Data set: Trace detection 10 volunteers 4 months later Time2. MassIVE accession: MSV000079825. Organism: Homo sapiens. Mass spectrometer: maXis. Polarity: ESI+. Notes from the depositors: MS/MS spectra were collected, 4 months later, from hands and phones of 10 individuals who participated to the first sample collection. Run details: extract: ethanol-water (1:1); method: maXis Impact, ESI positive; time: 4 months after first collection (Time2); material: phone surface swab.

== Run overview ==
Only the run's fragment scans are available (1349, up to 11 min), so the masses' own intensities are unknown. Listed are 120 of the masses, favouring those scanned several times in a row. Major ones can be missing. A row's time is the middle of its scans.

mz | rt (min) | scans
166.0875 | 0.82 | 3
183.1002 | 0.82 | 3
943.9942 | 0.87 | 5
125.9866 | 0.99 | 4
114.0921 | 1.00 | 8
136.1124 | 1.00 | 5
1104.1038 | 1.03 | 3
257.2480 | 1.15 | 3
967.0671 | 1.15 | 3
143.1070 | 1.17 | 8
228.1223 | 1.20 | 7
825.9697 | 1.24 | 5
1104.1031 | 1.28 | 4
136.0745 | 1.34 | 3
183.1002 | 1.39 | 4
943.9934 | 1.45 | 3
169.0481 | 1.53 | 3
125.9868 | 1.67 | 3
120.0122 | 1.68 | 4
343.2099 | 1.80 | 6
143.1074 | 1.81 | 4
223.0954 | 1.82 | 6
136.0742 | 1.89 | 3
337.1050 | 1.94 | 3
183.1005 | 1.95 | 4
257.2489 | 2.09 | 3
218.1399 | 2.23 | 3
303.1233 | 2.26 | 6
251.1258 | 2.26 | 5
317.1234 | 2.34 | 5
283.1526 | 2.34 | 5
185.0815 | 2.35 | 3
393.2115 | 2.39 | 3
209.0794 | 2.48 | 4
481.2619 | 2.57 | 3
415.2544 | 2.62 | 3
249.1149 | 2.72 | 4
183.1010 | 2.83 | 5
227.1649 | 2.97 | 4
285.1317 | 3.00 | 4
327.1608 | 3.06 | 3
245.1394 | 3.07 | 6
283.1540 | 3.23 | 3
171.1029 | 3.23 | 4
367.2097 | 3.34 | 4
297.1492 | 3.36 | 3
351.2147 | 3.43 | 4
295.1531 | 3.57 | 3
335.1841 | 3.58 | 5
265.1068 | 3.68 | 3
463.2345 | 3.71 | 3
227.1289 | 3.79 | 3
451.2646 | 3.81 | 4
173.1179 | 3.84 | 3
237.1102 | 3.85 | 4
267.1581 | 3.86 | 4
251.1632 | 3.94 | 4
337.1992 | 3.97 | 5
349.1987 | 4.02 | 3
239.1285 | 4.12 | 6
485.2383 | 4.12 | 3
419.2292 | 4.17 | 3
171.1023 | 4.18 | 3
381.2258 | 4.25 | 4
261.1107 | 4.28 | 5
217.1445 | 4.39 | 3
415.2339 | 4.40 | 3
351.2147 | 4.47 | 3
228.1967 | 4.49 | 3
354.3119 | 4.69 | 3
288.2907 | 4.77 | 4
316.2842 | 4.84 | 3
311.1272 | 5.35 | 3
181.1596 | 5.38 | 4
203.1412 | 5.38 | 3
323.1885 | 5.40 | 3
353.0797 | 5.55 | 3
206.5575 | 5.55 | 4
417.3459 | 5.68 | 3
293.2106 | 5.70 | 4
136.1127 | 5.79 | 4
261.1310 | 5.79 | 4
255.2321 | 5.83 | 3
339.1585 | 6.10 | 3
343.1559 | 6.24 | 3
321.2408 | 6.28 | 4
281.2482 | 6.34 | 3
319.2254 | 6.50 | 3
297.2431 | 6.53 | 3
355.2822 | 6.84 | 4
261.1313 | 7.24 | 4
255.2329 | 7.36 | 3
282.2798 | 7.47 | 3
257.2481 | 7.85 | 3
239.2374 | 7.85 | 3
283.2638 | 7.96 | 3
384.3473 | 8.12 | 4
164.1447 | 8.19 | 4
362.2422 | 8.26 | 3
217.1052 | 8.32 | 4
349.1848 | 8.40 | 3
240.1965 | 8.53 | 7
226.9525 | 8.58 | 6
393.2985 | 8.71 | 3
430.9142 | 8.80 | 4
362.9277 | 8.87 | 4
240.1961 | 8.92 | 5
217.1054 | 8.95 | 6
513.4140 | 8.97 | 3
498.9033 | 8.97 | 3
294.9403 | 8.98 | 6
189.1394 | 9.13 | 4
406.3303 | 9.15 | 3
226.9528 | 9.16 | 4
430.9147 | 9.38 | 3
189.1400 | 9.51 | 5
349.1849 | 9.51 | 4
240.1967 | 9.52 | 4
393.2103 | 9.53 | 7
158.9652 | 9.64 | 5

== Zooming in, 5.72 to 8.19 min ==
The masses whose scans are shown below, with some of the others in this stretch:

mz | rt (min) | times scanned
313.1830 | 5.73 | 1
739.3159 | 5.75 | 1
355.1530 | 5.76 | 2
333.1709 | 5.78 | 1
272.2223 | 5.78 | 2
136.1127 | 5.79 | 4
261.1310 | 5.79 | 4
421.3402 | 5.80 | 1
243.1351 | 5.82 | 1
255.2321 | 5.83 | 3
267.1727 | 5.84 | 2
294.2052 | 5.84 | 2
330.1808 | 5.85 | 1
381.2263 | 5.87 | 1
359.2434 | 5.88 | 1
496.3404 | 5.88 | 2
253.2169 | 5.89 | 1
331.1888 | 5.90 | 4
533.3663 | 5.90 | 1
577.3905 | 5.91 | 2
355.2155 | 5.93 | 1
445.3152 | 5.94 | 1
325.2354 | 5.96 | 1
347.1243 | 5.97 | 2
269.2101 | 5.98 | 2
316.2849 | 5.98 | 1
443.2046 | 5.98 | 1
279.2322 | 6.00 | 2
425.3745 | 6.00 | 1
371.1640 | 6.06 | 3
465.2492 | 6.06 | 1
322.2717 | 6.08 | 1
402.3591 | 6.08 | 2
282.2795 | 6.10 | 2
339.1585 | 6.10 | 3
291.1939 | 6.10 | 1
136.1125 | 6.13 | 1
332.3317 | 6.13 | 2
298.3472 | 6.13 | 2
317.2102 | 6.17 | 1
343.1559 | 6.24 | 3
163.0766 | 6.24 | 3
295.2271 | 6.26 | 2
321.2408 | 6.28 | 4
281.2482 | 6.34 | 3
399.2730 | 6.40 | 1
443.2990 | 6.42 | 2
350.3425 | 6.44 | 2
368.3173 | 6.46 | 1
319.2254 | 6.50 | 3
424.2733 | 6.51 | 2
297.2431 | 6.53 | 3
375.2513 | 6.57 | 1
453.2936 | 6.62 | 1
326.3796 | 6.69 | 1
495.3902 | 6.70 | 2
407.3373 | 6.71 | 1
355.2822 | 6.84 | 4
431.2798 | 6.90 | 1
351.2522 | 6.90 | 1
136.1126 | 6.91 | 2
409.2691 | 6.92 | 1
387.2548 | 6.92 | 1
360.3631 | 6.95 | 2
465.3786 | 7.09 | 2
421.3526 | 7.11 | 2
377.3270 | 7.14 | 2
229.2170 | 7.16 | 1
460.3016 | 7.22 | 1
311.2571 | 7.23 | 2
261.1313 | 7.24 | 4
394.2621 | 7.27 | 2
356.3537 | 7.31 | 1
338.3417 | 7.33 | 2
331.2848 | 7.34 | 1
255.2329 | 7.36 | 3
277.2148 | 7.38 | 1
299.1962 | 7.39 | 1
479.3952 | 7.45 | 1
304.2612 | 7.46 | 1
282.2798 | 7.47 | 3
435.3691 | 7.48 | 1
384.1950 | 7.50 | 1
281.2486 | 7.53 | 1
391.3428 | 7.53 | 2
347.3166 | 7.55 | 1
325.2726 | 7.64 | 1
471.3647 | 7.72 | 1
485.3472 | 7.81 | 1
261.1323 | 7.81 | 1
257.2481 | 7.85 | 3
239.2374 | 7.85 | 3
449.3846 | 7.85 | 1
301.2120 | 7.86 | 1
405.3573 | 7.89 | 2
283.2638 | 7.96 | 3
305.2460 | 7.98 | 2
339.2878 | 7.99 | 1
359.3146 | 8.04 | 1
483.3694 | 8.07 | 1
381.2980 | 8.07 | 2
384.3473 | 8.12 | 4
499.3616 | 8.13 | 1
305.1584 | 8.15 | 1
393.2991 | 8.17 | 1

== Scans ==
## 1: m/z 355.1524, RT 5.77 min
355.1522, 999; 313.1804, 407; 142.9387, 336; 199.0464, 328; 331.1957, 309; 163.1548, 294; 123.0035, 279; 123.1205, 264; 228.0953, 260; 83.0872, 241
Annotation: Ion formula probably C21H23O5+. This spectrum alone may not be enough to confirm it. Much of the strong signal is not assigned to this ion.

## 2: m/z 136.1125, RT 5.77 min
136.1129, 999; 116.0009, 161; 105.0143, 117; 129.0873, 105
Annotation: Ion formula probably C9H14N+. This scan alone may not settle the call.

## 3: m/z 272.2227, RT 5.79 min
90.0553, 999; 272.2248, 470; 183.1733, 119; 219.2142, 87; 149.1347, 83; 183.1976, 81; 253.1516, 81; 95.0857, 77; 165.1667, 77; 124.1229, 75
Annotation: Likely formula C15H29NO3 ([M+H]+, ion C15H30NO3+). Class: Carboxylic acids and derivatives.
Peaks: 90.0553 C3H8NO2+ | 95.0857 C7H11+ | 183.1733 C12H23O+ (C3H7NO2 lost) | 272.2248 C15H30NO3+ (precursor)

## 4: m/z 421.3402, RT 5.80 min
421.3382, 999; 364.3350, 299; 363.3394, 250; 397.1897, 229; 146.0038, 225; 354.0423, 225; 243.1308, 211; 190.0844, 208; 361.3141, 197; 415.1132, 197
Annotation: Ion formula probably C23H46N2NaO3+. This ion alone may not settle the call.

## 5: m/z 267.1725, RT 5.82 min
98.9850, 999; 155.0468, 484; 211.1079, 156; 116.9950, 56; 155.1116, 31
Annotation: [M+H]+ of C12H27O4P, probably Tributyl phosphate, CCCCOP(=O)(OCCCC)OCCCC.
Possible structures for C12H27O4P [M+H]+ (probability): Tributyl phosphate, CCCCOP(=O)(OCCCC)OCCCC (89%) | none of these (11%)
Peaks: 98.9850 H4O4P+ | 155.0468 C4H12O4P+ | 211.1079 C8H20O4P+ (piece *OP(=O)(OCCCC)OCCCC)

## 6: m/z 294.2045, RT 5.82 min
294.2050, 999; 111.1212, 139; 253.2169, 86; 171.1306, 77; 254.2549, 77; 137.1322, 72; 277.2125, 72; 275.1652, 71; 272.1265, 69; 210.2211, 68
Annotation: Elutes with scan 3, and the two masses fit one molecule, C15H29NO3, as [M+H]+ there and [M+Na]+ here. That would make the ion C15H29NNaO3+.

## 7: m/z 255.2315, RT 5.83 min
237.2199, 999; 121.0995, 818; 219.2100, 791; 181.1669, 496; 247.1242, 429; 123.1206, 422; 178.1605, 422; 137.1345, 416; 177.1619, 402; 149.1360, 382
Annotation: The ion is C16H31O2+.
Peaks: 121.0995 C9H13+ | 177.1619 C13H21+ | 219.2100 C16H27+ (2 H2O lost) | 237.2199 C16H29O+ (H2O lost)

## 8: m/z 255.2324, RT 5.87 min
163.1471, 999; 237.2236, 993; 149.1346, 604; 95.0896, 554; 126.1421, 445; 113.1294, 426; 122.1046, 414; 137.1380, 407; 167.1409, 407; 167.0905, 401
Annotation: Ion formula probably C16H31O2+. Much of the strong signal is not assigned to this ion.

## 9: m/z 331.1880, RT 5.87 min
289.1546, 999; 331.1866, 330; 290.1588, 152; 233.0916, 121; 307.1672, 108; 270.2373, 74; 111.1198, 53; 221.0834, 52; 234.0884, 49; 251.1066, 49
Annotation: Ion formula probably C18H28NaO4+. This ion alone may not settle the call. Much of the strong signal is not assigned to this ion.

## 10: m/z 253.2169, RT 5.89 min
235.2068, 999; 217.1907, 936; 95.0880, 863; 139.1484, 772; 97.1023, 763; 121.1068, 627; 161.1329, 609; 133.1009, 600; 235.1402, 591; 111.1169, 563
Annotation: Ion formula probably C16H29O2+.

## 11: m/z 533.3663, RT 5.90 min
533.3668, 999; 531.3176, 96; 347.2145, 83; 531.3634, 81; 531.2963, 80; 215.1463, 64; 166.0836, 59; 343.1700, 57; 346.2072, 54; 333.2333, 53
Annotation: Ion formula probably C26H54NaO9+. This ion alone may not settle the call.

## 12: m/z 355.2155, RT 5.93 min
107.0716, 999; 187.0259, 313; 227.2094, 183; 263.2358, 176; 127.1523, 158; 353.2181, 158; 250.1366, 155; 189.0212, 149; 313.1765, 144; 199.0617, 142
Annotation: Ion formula probably C16H35O6S+. This scan alone may not settle the call. Much of the strong signal is not assigned to this ion.

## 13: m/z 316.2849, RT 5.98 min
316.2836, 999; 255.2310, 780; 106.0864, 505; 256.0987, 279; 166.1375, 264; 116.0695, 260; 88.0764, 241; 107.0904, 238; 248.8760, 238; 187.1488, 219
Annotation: Ion formula probably C18H38NO3+.

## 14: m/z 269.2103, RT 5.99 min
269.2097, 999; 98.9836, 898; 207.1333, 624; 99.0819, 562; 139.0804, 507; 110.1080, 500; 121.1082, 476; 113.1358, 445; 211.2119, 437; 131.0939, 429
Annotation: Ion formula probably C16H29O3+. This scan alone may not settle the call. Much of the strong signal is not assigned to this ion.

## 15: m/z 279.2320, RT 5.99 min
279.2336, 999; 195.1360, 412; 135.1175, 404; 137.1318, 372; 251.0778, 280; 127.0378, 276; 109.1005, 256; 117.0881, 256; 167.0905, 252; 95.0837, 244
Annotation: A weak lead: FA 18:3, C18H30O2, [M+H]+. Much of the strong signal is not assigned to this ion.

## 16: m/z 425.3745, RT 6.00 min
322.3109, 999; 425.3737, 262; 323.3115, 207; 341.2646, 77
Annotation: [M+H]+ of C25H48N2O3; a weak lead is CCCCCCCCC=CCCCCCCCC(=O)NCCC[N+](C)(C)CC(=O)[O-] or something close to it.
Peaks: 322.3109 C21H40NO+ | 425.3737 C25H49N2O3+ (precursor)

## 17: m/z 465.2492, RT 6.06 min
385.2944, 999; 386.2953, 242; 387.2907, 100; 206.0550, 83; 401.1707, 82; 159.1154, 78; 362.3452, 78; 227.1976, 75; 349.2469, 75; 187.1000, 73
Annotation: Ion formula probably C20H42NaO8S+. This scan alone may not settle the call.
Possible structures for C20H42O8S [M+Na]+ (probability): CCCCCCCCCCCCOCCOCCOCCOCCOS(=O)(=O)O (34%) | none of these (66%)
Peaks: 227.1976 C14H27O2+ | 385.2944 C20H42NaO5+ (SO3 lost)

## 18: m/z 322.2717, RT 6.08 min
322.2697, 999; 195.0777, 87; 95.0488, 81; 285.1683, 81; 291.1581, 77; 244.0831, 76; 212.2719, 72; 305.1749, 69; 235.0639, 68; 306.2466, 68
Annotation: Ion formula probably C18H37NNaO2+. This ion alone may not settle the call.

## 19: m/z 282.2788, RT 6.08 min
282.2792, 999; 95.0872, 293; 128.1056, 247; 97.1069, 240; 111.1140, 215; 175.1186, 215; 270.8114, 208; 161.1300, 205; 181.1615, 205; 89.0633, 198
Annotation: Ion formula probably C18H36NO+. Much of the strong signal is not assigned to this ion.

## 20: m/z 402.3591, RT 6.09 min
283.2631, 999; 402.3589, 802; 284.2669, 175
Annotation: [M]+ of C23H48NO4; probably 2-hexadecanoyloxyethyl-bis(2-hydroxyethyl)-methylazanium, CCCCCCCCCCCCCCCC(=O)OCC[N+](C)(CCO)CCO or a near isomer.
Peaks: 283.2631 C18H35O2+ | 402.3589 C23H48NO4+ (precursor)

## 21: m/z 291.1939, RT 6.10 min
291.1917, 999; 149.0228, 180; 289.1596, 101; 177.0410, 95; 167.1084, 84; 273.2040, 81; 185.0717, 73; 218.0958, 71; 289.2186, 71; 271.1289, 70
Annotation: Ion formula probably C16H28NaO3+. This ion alone may not settle the call.

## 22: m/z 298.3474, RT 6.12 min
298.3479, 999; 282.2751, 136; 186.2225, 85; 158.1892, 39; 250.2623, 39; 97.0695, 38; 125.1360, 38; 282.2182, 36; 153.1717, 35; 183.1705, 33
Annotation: Ion formula probably C20H44N+.

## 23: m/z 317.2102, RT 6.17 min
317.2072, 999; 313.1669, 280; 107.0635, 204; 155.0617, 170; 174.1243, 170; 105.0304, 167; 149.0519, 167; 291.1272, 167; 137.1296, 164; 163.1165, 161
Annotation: Ion formula probably C18H30NaO3+. This ion alone may not settle the call. Much of the strong signal is not assigned to this ion.

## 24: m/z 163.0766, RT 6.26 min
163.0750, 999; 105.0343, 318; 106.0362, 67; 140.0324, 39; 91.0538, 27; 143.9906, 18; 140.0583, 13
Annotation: The ion is C10H11O2+.
Possible structures (probability): Allyl benzoate, C=CCOC(=O)c1ccccc1 as [M+H]+ (38%) | Benzoylacetone, CC(=O)CC(=O)c1ccccc1 as [M+H]+ (11%) | 3-hydroxypropyl benzoate, O=C(OCCCO)c1ccccc1 as [M+H-H2O]+ (6%) | none of these (45%)
Peaks: 91.0538 C7H7+ (C3H4O2 lost) | 105.0343 C7H5O+ (C3H6O lost) | 163.0750 C10H11O2+ (precursor)

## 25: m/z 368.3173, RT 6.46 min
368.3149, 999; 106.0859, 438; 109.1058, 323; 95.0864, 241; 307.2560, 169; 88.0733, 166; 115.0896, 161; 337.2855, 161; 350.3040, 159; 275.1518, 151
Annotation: A weak lead: FA 18:2 amide of diethanolamine, C22H41NO3, [M+H]+.

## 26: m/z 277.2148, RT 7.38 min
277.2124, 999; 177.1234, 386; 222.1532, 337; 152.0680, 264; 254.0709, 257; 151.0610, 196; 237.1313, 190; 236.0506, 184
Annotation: The ion is C16H30NaO2+. This ion alone may not settle the call.

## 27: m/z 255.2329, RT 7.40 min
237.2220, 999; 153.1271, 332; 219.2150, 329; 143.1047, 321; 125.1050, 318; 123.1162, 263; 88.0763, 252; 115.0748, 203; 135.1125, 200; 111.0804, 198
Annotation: The ion is C16H31O2+.
Peaks: 111.0804 C7H11O+ | 115.0748 C6H11O2+ | 123.1162 C9H15+ | 143.1047 C8H15O2+ | 153.1271 C10H17O+ | 237.2220 C16H29O+ (H2O lost)

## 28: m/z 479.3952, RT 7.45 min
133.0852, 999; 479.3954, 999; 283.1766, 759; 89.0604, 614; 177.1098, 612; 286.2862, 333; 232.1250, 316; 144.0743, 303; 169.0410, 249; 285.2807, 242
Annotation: Ion formula probably C26H55O7+.
Possible structures for C26H54O7 [M+H]+ (probability): 3,6,9,12,15,18-Hexaoxadotriacontan-1-ol, CCCCCCCCCCCCCCOCCOCCOCCOCCOCCOCCO (38%) | CCCCCCCCCCCCCCC(O)COCCOCCOCCOCCOCCO (9%) | CCCCCCCCCCOCCOCCOCCOCCOCCOCCCCCCO (9%) | CCCCCCCCOCCOCCOCCOCCOCCOCCOCCCCCC (4%) | CCCCCCCCCCCCCCOCOCCCOCCOCCOCCOCCO (3%) | none of these (37%)
Peaks: 283.1766 C12H27O7+ | 285.2807 C18H37O2+ | 479.3954 C26H55O7+ (precursor)

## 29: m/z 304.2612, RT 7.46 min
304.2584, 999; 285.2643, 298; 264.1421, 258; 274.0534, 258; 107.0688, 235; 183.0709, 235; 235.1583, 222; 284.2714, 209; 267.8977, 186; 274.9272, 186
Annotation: Ion formula probably C18H35NNaO+. This ion alone may not settle the call.

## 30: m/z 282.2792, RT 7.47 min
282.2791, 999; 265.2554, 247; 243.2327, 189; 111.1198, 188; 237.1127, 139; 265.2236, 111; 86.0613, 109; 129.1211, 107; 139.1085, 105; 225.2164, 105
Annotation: Ion formula probably C18H36NO+.

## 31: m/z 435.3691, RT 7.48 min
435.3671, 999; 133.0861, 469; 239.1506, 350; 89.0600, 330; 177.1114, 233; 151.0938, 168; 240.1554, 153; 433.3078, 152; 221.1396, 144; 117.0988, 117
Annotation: Likely formula C24H50O6 ([M+H]+, ion C24H51O6+).

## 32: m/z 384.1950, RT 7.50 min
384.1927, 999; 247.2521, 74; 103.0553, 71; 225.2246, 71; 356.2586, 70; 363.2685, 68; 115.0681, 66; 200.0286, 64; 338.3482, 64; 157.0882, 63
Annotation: Ion formula probably C24H27NNaO2+. This ion alone may not settle the call.

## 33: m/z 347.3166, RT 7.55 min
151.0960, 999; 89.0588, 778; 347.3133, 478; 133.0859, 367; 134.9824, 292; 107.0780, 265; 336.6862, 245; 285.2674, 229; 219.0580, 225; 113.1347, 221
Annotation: Likely formula C20H42O4 ([M+H]+, ion C20H43O4+). Much of the strong signal is not assigned to this ion.

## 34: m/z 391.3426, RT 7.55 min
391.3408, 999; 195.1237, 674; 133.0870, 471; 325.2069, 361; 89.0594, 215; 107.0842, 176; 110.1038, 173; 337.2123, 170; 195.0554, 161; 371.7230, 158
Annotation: Ion formula probably C22H47O5+. This scan alone may not settle the call.

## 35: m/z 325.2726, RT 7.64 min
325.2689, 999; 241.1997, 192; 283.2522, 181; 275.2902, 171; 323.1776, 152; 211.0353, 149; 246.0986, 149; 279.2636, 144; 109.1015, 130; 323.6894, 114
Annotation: Ion formula probably C18H38NaO3+. This ion alone may not settle the call.

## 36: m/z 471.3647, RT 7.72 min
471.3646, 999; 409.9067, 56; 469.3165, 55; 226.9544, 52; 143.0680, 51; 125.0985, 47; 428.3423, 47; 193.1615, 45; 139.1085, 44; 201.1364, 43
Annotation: Ion formula probably C27H51O6+. This scan alone may not settle the call.

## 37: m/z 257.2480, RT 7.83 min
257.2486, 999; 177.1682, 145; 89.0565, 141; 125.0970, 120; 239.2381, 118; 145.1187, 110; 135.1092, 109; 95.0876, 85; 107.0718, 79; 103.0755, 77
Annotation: The ion is C16H33O2+.

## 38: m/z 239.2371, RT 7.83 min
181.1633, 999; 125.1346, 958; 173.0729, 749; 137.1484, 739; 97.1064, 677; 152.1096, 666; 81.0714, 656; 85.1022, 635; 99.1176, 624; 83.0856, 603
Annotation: The ion is C16H31O+. This scan alone may not settle the call. Much of the strong signal is not assigned to this ion.

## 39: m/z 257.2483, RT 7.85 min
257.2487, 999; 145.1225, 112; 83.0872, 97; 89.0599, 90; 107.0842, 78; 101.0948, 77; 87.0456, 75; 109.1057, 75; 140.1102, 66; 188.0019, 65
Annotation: The ion is C16H33O2+.
Possible structures for C16H32O2 [M+H]+ (probability): Methyl pentadecanoate, CCCCCCCCCCCCCCC(=O)OC (46%) | Tetradecyl acetate, CCCCCCCCCCCCCCOC(C)=O (4%) | Palmitic acid, CCCCCCCCCCCCCCCC(=O)O (3%) | none of these (47%)
Peaks: 83.0872 C6H11+ | 87.0456 C4H7O2+ | 101.0948 C6H13O+ | 107.0842 C8H11+ | 145.1225 C8H17O2+ | 257.2487 C16H33O2+ (precursor)

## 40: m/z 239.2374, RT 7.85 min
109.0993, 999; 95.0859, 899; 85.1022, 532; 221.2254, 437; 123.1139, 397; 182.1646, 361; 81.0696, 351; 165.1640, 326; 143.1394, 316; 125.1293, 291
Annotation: The ion is C16H31O+.
Peaks: 81.0696 C6H9+ | 85.1022 C6H13+ | 95.0859 C7H11+ | 109.0993 C8H13+ | 165.1640 C12H21+ (C4H10O lost) | 221.2254 C16H29+ (H2O lost)

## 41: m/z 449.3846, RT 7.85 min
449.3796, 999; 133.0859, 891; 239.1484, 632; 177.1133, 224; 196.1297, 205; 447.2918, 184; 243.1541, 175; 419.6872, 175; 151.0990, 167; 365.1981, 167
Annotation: Ion formula probably C25H53O6+.

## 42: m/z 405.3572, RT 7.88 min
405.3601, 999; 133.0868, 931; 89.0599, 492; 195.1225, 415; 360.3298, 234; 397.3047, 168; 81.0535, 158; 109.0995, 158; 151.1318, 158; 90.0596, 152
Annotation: Ion formula probably C23H49O5+. This scan alone may not settle the call.

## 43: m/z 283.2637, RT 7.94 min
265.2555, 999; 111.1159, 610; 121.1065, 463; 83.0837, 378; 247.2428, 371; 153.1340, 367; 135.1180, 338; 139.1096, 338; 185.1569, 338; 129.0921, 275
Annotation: The ion is C18H35O2+. Much of the strong signal is not assigned to this ion.

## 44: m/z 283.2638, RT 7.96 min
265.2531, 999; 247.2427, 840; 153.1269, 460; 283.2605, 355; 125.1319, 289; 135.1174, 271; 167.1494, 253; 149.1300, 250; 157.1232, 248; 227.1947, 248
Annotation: The ion is C18H35O2+.
Peaks: 125.1319 C9H17+ | 135.1174 C10H15+ | 153.1269 C10H17O+ | 157.1232 C9H17O2+ | 247.2427 C18H31+ (2 H2O lost) | 265.2531 C18H33O+ (H2O lost) | 283.2605 C18H35O2+ (precursor)

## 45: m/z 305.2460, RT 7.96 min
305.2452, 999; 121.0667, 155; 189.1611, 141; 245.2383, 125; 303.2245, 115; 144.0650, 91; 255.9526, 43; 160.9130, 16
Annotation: The ion is C18H34NaO2+. This ion alone may not settle the call.

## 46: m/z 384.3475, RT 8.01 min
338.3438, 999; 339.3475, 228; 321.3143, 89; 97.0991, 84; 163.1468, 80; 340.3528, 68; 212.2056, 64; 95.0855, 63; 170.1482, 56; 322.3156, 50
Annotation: The ion is C23H46NO3+.
Peaks: 95.0855 C7H11+ | 163.1468 C12H19+ | 321.3143 C22H41O+ (CH5NO2 lost) | 338.3438 C22H44NO+ (CH2O2 lost)

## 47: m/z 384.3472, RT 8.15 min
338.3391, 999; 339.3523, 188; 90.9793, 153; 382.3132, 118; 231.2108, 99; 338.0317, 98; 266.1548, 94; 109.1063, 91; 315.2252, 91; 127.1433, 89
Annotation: The ion is C23H46NO3+.
Peaks: 338.3391 C22H44NO+ (CH2O2 lost)

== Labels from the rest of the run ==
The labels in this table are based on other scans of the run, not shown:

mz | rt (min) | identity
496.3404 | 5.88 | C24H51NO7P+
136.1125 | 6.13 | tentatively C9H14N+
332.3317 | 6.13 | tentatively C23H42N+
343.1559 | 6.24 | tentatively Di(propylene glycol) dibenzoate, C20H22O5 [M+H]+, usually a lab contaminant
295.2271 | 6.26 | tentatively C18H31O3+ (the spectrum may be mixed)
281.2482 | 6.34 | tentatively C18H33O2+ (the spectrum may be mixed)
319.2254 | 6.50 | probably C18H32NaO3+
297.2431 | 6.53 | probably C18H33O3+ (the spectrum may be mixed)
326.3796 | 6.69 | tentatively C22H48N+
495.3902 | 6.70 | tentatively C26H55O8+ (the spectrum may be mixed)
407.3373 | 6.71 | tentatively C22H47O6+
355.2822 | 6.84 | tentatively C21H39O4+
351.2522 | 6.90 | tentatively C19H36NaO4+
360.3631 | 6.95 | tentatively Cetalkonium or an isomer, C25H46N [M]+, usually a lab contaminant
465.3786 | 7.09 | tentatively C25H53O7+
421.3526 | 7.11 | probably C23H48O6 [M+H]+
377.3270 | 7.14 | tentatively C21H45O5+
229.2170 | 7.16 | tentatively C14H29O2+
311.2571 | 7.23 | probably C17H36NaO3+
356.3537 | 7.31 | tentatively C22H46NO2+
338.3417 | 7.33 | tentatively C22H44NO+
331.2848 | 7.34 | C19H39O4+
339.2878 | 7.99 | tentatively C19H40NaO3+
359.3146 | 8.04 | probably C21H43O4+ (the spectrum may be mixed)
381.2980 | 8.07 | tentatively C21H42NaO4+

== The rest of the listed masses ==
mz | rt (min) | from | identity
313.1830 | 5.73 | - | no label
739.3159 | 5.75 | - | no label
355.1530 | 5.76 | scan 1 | tentatively C21H23O5+ (the spectrum may be mixed)
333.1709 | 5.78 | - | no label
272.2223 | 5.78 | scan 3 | probably C15H29NO3 [M+H]+
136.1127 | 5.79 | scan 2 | tentatively C9H14N+
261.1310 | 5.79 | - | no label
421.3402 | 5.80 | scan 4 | tentatively C23H46N2NaO3+
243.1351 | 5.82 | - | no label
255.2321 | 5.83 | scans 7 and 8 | C16H31O2+
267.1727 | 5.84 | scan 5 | likely Tributyl phosphate, C12H27O4P [M+H]+, usually a lab contaminant
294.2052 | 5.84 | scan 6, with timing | probably [M+Na]+ of the molecule that gives 272.2223 (C15H29NO3)
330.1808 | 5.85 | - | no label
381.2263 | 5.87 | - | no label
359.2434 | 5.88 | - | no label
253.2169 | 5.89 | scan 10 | tentatively C16H29O2+
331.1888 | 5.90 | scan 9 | tentatively C18H28NaO4+ (the spectrum may be mixed)
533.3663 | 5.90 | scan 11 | tentatively C26H54NaO9+
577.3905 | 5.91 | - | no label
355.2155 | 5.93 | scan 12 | tentatively C16H35O6S+ (the spectrum may be mixed)
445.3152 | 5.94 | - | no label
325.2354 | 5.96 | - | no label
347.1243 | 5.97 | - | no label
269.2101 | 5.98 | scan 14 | tentatively C16H29O3+ (the spectrum may be mixed)
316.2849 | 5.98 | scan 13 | tentatively C18H38NO3+
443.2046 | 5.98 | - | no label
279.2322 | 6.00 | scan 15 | tentatively FA 18:3, C18H30O2 [M+H]+ (the spectrum may be mixed)
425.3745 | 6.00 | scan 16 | tentatively CCCCCCCCC=CCCCCCCCC(=O)NCCC[N+](C)(C)CC(=O)[O-] or an isomer, C25H48N2O3 [M+H]+, usually a lab contaminant
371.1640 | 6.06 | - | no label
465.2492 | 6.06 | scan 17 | tentatively C20H42NaO8S+
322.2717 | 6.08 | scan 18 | tentatively C18H37NNaO2+
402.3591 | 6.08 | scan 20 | likely 2-hexadecanoyloxyethyl-bis(2-hydroxyethyl)-methylazanium or an isomer, C23H48NO4 [M]+, usually a lab contaminant
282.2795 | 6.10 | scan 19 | tentatively C18H36NO+ (the spectrum may be mixed)
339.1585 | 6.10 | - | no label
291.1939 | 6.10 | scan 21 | tentatively C16H28NaO3+
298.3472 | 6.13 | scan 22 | tentatively C20H44N+
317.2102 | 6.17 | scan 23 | tentatively C18H30NaO3+ (the spectrum may be mixed)
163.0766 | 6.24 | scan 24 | C10H11O2+
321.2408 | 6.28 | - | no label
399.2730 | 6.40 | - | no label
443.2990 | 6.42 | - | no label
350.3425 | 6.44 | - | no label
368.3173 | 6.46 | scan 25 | tentatively FA 18:2 amide of diethanolamine, C22H41NO3 [M+H]+, usually a lab contaminant
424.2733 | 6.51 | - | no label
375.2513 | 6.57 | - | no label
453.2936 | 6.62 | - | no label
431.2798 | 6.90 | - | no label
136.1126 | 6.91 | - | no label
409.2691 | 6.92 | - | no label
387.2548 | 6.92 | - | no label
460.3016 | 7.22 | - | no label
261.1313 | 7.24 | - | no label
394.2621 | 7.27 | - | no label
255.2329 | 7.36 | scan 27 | C16H31O2+
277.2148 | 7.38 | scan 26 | probably C16H30NaO2+
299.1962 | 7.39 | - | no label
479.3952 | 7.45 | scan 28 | tentatively C26H55O7+
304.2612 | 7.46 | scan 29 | tentatively C18H35NNaO+
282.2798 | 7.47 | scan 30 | tentatively C18H36NO+
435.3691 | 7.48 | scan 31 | probably C24H50O6 [M+H]+
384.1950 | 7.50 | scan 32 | tentatively C24H27NNaO2+
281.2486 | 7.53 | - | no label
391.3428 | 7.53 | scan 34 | tentatively C22H47O5+
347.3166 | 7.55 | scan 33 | probably C20H42O4 [M+H]+ (the spectrum may be mixed)
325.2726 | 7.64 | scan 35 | tentatively C18H38NaO3+
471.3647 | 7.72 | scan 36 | tentatively C27H51O6+
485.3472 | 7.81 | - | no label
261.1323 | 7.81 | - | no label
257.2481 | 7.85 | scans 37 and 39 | probably C16H33O2+
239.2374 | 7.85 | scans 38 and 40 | probably C16H31O+ (the spectrum may be mixed)
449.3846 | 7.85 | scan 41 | tentatively C25H53O6+
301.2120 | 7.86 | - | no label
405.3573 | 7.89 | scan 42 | tentatively C23H49O5+
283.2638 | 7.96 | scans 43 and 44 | probably C18H35O2+ (the spectrum may be mixed)
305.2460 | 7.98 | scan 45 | probably C18H34NaO2+
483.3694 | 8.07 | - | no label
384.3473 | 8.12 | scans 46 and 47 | C23H46NO3+
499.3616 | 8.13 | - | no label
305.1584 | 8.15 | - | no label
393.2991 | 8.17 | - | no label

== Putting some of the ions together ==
- At 5.78 min, 2 masses probably come from one molecule, C15H29NO3: 272.2223 [M+H]+ and 294.2052 [M+Na]+.